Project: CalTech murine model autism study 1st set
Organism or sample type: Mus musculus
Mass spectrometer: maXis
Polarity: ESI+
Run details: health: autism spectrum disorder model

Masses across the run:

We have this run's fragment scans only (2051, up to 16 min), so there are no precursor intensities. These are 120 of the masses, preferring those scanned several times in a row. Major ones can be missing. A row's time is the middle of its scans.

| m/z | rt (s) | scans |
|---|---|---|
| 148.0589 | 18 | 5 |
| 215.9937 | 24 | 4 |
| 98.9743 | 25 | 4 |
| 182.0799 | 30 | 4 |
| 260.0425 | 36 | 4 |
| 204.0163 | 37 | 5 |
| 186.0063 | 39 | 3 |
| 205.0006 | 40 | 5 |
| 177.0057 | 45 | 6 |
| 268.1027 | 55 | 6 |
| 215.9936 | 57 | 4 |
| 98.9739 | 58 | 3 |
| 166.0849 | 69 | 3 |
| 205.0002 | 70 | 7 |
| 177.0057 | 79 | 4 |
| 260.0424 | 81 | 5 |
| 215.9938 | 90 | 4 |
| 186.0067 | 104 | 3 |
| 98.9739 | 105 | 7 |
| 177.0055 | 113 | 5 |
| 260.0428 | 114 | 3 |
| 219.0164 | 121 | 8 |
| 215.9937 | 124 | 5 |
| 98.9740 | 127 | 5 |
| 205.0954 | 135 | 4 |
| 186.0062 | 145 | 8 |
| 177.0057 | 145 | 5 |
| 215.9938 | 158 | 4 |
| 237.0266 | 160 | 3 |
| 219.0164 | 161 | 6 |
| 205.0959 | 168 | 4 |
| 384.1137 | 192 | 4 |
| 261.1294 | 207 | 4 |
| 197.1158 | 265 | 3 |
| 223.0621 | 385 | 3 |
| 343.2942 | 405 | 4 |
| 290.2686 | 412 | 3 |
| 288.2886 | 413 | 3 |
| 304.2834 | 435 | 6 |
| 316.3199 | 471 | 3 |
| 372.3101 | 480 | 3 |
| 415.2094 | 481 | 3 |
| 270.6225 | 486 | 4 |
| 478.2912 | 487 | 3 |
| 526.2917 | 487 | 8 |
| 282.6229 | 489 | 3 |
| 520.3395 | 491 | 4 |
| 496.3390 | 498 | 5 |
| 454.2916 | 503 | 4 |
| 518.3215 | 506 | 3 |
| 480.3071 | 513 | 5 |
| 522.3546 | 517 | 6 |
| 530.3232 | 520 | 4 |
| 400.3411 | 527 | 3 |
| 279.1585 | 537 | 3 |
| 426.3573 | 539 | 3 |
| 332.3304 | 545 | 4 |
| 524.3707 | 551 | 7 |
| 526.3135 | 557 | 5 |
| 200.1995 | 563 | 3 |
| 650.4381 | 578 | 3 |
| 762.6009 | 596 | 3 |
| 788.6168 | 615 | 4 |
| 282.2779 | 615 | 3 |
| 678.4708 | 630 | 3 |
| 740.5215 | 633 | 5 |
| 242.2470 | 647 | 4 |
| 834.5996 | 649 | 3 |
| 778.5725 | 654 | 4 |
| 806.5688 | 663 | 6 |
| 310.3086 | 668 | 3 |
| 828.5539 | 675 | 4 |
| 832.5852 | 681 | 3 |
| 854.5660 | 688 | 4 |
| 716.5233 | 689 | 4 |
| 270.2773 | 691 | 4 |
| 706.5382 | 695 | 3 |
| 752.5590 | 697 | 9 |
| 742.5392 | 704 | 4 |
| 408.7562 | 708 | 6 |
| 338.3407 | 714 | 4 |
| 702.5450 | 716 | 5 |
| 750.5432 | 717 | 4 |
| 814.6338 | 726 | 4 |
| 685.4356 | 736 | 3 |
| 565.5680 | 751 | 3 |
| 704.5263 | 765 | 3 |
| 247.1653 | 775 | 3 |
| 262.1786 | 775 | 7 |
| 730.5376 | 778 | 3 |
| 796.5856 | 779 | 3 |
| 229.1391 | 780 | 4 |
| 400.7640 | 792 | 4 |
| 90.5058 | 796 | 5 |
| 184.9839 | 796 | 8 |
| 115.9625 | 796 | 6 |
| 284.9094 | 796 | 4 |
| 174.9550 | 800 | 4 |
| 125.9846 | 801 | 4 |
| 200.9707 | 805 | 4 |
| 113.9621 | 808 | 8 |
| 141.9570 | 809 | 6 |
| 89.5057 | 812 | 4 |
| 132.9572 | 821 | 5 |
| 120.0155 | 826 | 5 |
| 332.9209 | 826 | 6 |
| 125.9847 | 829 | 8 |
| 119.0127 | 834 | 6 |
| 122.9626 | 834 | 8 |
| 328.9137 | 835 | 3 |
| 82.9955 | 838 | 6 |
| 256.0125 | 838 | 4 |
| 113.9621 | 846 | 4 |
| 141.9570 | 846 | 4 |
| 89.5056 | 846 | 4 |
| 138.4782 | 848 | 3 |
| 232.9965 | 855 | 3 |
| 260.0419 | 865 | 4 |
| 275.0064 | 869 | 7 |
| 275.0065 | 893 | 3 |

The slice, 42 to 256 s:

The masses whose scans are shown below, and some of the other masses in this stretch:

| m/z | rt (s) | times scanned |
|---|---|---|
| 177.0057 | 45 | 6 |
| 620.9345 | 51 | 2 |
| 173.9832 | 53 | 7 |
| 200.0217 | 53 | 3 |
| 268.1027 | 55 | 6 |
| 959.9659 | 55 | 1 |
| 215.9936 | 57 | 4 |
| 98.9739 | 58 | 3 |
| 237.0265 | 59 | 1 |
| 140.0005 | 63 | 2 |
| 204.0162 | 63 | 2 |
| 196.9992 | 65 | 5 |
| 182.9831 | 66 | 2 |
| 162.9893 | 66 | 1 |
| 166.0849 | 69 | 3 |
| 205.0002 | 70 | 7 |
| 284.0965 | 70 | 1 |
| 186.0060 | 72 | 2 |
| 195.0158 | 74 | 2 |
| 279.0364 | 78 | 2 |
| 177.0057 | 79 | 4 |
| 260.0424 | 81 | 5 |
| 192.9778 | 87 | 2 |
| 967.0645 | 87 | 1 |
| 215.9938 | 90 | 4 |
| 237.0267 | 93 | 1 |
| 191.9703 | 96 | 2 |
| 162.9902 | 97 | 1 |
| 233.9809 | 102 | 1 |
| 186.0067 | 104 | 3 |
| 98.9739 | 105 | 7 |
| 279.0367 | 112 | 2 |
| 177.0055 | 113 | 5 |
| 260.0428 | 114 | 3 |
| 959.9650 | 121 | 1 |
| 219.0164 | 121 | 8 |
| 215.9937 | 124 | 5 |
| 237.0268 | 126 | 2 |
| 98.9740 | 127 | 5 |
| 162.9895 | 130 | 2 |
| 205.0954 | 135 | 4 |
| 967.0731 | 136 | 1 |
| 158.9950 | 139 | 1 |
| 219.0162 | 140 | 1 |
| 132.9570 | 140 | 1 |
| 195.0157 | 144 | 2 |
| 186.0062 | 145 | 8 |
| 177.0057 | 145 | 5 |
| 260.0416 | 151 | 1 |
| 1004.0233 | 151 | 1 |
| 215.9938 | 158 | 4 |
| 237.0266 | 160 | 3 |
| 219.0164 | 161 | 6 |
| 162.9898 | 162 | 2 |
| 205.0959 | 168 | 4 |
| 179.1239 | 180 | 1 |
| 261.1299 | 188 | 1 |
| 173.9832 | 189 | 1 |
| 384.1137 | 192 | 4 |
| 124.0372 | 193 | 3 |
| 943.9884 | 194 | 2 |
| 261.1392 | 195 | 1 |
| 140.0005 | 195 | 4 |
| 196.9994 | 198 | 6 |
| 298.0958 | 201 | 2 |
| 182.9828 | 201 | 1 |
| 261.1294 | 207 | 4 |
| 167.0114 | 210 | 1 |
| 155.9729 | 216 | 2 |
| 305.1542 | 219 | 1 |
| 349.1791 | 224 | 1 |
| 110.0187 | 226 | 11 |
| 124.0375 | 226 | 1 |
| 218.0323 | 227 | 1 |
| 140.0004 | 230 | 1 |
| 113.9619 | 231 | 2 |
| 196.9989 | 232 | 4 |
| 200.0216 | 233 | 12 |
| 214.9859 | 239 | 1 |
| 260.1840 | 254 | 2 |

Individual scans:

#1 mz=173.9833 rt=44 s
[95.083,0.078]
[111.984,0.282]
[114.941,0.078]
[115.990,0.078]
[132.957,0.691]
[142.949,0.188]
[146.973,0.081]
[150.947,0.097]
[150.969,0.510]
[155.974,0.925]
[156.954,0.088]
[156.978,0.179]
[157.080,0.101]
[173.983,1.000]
Likely inorganic or metal-containing ion.

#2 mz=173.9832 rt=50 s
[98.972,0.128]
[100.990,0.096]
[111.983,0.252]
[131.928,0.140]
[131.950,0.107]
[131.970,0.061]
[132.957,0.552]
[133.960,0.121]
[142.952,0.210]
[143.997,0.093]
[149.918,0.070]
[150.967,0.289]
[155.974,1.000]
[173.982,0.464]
Likely inorganic or metal-containing ion.

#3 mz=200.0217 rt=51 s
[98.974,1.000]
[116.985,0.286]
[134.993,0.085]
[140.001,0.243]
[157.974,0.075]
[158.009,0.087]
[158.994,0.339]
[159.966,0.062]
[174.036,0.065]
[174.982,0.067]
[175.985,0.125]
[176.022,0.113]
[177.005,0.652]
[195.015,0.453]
Reads as calcium adduct ion (CaC6H10NO4+).

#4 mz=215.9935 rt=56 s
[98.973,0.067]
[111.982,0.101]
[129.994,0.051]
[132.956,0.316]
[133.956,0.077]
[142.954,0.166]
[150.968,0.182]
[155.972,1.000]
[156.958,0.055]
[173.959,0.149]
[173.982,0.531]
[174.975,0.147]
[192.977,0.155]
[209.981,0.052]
Likely inorganic or metal-containing ion.

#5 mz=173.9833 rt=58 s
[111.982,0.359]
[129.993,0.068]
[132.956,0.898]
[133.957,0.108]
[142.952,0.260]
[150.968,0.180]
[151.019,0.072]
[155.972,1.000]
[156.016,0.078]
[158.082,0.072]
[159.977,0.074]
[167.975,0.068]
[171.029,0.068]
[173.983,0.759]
Likely inorganic or metal-containing ion.

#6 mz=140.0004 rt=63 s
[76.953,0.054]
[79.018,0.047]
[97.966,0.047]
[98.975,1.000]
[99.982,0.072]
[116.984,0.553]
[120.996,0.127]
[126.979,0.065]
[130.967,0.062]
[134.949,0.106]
Likely inorganic or metal-containing ion.

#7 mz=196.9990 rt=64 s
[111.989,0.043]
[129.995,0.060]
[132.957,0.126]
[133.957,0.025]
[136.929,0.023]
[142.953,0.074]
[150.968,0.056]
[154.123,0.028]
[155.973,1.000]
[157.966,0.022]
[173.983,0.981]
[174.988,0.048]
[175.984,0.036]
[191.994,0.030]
Likely inorganic or metal-containing ion.

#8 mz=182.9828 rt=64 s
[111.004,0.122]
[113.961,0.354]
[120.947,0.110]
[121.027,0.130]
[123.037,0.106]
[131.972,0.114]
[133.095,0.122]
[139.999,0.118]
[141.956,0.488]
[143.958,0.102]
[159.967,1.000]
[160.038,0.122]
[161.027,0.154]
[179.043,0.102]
Likely inorganic or metal-containing ion. A better scan would help confirm this.

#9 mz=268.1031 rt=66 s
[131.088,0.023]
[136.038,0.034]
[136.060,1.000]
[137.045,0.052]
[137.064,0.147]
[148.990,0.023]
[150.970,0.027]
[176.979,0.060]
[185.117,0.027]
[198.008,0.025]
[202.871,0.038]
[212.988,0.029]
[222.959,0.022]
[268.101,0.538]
[M+H]+ of C10H13N5O4; a weak lead is Adenosine, Nc1ncnc2c1ncn2C1OC(CO)C(O)C1O or something close to it. Likely class: Purine nucleosides. A better scan would help confirm this.
Ranked candidates for C10H13N5O4 [M+H]+: 0.26 Adenosine, Nc1ncnc2c1ncn2C1OC(CO)C(O)C1O; 0.08 2-(6-aminopurin-9-yl)-5-methoxyoxolane-3,4-diol, COC1OC(n2cnc3c(N)ncnc32)C(O)C1O; 0.03 2-(hydroxymethyl)-5-(2-imino-1H-purin-9-yl)oxolane-3,4-diol, N=c1nc2c(c[nH]1)ncn2C1OC(CO)C(O)C1O; 0.63 something else
Fragment ions: 137.045: C5H5N4O+; 268.101: C10H14N5O4+ precursor

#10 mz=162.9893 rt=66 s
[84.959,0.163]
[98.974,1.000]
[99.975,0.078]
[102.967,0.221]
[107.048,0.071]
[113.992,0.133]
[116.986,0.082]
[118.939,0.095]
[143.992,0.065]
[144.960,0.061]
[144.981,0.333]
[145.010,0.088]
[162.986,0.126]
Likely inorganic or metal-containing ion.

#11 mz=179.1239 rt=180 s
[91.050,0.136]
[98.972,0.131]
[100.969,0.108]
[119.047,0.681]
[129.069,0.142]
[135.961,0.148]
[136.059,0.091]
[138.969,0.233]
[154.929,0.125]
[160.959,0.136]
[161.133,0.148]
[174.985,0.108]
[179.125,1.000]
Unassigned.

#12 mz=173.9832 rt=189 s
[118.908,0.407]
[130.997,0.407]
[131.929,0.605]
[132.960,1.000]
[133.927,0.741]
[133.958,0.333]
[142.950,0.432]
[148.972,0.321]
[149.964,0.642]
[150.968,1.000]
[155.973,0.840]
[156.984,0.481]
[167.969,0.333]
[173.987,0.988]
Likely inorganic or metal-containing ion.

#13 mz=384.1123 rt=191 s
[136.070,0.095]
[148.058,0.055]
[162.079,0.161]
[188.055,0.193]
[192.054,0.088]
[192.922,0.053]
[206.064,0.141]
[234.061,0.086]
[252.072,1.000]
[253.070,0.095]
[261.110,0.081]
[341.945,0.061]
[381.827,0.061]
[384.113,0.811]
C14H17N5O8, [M+H]+: S-N6-succinyladenosine or an isomer (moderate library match). O=C(O)CC(Nc1ncnc2c1ncn2C1OC(CO)C(O)C1O)C(=O)O. Class: Nucleosides, nucleotides, and analogues > Purine nucleosides.
Fragment ions: 162.079: C9H10N2O+•; 252.072: C9H10N5O4+; 384.113: C14H18N5O8+ precursor

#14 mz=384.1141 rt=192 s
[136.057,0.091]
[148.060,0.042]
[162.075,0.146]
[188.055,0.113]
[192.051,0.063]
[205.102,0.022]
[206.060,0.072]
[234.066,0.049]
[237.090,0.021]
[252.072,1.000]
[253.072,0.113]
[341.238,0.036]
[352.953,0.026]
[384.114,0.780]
Formula C14H17N5O8, ion [M+H]+. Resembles S-N6-succinyladenosine (O=C(O)CC(Nc1ncnc2c1ncn2C1OC(CO)C(O)C1O)C(=O)O) but not peak for peak; possibly an isomer. Class: Nucleosides, nucleotides, and analogues / Purine nucleosides.
Fragment ions: 162.075: C6H12NO4+; 192.051: C7H6N5O2+; 252.072: C9H10N5O4+; 384.114: C14H18N5O8+ precursor

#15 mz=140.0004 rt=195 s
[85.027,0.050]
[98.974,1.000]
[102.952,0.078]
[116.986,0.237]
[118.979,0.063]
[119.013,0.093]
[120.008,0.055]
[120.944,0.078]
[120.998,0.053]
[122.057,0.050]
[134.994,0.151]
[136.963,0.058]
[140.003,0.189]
The ion is C2H6NO4S+. A better scan would help confirm this.
Fragment ions: 98.974: H3O4S+ (loss of C2H3N)

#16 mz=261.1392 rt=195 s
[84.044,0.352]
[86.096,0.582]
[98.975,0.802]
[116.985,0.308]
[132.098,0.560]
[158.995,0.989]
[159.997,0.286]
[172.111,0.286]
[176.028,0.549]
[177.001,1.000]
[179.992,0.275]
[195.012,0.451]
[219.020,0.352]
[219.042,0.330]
Unknown.

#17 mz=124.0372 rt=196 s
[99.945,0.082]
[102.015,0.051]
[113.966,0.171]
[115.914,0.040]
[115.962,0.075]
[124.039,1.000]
Likely inorganic or metal-containing ion. A better scan would help confirm this.

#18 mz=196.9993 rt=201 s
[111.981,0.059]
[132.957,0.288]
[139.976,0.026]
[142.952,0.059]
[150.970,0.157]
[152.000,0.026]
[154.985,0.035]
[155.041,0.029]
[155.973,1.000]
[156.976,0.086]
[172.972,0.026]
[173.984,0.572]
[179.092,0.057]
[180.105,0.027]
Likely inorganic or metal-containing ion.

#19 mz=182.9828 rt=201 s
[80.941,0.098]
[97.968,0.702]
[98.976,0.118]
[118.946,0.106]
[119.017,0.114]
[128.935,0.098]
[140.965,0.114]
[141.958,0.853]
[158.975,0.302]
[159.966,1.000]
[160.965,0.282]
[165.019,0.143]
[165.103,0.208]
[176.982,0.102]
Likely inorganic or metal-containing ion.

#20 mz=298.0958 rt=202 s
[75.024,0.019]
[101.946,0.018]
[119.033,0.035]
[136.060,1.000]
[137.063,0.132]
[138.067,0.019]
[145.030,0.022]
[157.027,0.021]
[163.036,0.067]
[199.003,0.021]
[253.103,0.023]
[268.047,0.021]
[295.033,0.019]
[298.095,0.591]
The ion is C11H16N5O3S+. A better scan would help confirm this.

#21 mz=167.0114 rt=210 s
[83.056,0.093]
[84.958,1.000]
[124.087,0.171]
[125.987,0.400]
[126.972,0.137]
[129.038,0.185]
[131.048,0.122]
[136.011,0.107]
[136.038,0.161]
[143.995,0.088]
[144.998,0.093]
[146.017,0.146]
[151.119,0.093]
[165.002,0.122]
Likely inorganic or metal-containing ion. A better scan would help confirm this.

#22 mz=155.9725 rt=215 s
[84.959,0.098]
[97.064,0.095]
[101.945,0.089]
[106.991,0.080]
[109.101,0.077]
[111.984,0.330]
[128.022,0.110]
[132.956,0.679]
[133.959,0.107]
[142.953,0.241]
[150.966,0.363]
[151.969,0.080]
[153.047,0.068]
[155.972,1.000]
Likely inorganic or metal-containing ion.

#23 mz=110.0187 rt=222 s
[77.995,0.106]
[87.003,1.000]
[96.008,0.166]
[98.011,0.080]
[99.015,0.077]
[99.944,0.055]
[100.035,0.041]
Likely inorganic or metal-containing ion.

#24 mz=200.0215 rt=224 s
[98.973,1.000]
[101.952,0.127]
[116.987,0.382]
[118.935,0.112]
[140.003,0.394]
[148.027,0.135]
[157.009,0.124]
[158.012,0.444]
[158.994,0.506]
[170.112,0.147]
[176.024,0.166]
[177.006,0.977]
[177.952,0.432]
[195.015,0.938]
Reads as calcium adduct ion (CaC6H10NO4+).

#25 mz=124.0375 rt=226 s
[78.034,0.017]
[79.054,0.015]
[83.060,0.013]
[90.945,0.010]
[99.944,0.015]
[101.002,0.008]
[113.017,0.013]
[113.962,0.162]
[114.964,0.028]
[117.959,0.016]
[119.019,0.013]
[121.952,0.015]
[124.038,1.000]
Likely inorganic or metal-containing ion. A better scan would help confirm this.

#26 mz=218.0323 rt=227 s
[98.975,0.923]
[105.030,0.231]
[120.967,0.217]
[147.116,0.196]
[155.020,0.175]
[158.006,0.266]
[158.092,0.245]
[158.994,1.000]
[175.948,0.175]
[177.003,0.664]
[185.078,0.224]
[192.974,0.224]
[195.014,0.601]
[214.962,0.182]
Tentative composition C7H9ClN3O3+.

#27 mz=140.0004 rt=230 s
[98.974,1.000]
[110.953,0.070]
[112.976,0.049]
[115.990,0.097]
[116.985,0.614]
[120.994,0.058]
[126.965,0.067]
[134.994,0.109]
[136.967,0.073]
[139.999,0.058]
Likely inorganic or metal-containing ion.

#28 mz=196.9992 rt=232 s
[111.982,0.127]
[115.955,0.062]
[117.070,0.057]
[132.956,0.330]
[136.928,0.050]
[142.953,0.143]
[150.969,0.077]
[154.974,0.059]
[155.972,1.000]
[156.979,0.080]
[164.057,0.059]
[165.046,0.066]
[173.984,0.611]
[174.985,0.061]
Likely inorganic or metal-containing ion.

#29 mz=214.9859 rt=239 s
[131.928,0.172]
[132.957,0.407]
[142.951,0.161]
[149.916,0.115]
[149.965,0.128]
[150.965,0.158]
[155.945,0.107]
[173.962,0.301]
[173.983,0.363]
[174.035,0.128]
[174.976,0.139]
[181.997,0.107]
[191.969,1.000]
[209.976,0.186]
Likely inorganic or metal-containing ion. A better scan would help confirm this.

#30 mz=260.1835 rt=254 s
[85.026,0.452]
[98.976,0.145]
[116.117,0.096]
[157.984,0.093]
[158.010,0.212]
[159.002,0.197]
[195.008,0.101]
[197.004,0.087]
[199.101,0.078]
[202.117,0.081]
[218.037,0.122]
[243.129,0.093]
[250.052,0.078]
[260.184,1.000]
The ion is C13H26NO4+. A better scan would help confirm this. Much of the strong signal is not assigned to this ion.

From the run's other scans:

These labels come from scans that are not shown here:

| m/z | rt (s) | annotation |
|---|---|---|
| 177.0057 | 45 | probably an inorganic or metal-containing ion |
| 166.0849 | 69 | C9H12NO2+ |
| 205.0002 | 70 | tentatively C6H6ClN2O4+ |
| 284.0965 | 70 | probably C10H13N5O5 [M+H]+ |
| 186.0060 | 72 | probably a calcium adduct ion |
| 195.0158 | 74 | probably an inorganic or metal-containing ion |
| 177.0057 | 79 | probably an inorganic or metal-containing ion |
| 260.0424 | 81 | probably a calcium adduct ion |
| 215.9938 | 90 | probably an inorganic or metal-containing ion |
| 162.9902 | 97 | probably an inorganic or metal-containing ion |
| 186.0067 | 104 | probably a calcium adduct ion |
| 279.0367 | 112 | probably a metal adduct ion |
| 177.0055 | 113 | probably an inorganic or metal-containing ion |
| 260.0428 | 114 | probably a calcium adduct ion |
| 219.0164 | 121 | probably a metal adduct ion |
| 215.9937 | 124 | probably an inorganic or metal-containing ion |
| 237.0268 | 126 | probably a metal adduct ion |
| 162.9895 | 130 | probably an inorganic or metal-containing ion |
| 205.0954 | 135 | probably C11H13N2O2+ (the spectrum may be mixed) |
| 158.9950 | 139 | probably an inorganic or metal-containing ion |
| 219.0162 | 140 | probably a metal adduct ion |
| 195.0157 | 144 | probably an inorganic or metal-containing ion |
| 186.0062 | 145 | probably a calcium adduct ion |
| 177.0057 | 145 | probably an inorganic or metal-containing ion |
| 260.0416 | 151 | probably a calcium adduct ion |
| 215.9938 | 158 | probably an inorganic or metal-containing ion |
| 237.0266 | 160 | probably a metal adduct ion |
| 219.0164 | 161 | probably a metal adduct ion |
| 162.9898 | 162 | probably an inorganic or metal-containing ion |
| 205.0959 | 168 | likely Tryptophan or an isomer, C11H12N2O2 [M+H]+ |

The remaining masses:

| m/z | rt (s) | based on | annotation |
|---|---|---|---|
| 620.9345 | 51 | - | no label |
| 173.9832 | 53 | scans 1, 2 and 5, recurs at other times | probably an inorganic or metal-containing ion (perhaps background, or a peak's tail) |
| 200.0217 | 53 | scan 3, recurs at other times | probably a calcium adduct ion (perhaps background, or a peak's tail) |
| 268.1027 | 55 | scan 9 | tentatively Adenosine or an isomer, C10H13N5O4 [M+H]+ |
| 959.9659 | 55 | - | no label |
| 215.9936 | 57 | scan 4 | probably an inorganic or metal-containing ion |
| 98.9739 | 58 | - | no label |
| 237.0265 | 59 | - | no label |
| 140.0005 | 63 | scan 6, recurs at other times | probably an inorganic or metal-containing ion (perhaps background, or a peak's tail) |
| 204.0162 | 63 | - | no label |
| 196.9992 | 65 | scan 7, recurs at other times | probably an inorganic or metal-containing ion (perhaps background, or a peak's tail) |
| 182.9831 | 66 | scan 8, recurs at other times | probably an inorganic or metal-containing ion (perhaps background, or a peak's tail) |
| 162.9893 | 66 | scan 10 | probably an inorganic or metal-containing ion |
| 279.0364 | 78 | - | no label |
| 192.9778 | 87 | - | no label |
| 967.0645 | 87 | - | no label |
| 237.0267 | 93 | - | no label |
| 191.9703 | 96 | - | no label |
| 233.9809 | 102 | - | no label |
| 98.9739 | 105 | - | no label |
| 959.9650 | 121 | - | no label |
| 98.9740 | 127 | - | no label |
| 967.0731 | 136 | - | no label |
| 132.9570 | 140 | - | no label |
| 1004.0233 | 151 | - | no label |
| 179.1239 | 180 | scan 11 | no label |
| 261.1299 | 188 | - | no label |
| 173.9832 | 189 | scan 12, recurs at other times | probably an inorganic or metal-containing ion (perhaps background, or a peak's tail) |
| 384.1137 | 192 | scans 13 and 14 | tentatively S-N6-succinyladenosine or an isomer, C14H17N5O8 [M+H]+ |
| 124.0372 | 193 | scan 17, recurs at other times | probably an inorganic or metal-containing ion (perhaps background, or a peak's tail) |
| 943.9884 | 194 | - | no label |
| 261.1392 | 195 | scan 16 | no label |
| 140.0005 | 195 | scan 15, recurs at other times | probably C2H6NO4S+ (perhaps background, or a peak's tail) |
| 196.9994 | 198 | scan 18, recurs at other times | probably an inorganic or metal-containing ion (perhaps background, or a peak's tail) |
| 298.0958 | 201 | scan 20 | probably C11H16N5O3S+ |
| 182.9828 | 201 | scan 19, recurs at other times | probably an inorganic or metal-containing ion (perhaps background, or a peak's tail) |
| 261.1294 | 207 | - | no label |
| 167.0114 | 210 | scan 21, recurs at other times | probably an inorganic or metal-containing ion (perhaps background, or a peak's tail) |
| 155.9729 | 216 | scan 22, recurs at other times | probably an inorganic or metal-containing ion (perhaps background, or a peak's tail) |
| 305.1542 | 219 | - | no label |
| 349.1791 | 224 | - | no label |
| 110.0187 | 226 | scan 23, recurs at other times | probably an inorganic or metal-containing ion (perhaps background, or a peak's tail) |
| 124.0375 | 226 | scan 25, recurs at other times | probably an inorganic or metal-containing ion (perhaps background, or a peak's tail) |
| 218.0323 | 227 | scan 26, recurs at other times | tentatively C7H9ClN3O3+ (perhaps background, or a peak's tail) |
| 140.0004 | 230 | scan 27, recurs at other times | probably an inorganic or metal-containing ion (perhaps background, or a peak's tail) |
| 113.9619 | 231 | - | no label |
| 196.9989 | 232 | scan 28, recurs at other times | probably an inorganic or metal-containing ion (perhaps background, or a peak's tail) |
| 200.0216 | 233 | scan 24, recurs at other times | probably a calcium adduct ion (perhaps background, or a peak's tail) |
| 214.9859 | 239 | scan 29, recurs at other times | probably an inorganic or metal-containing ion (perhaps background, or a peak's tail) |
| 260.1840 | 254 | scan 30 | probably C13H26NO4+ (the spectrum may be mixed) |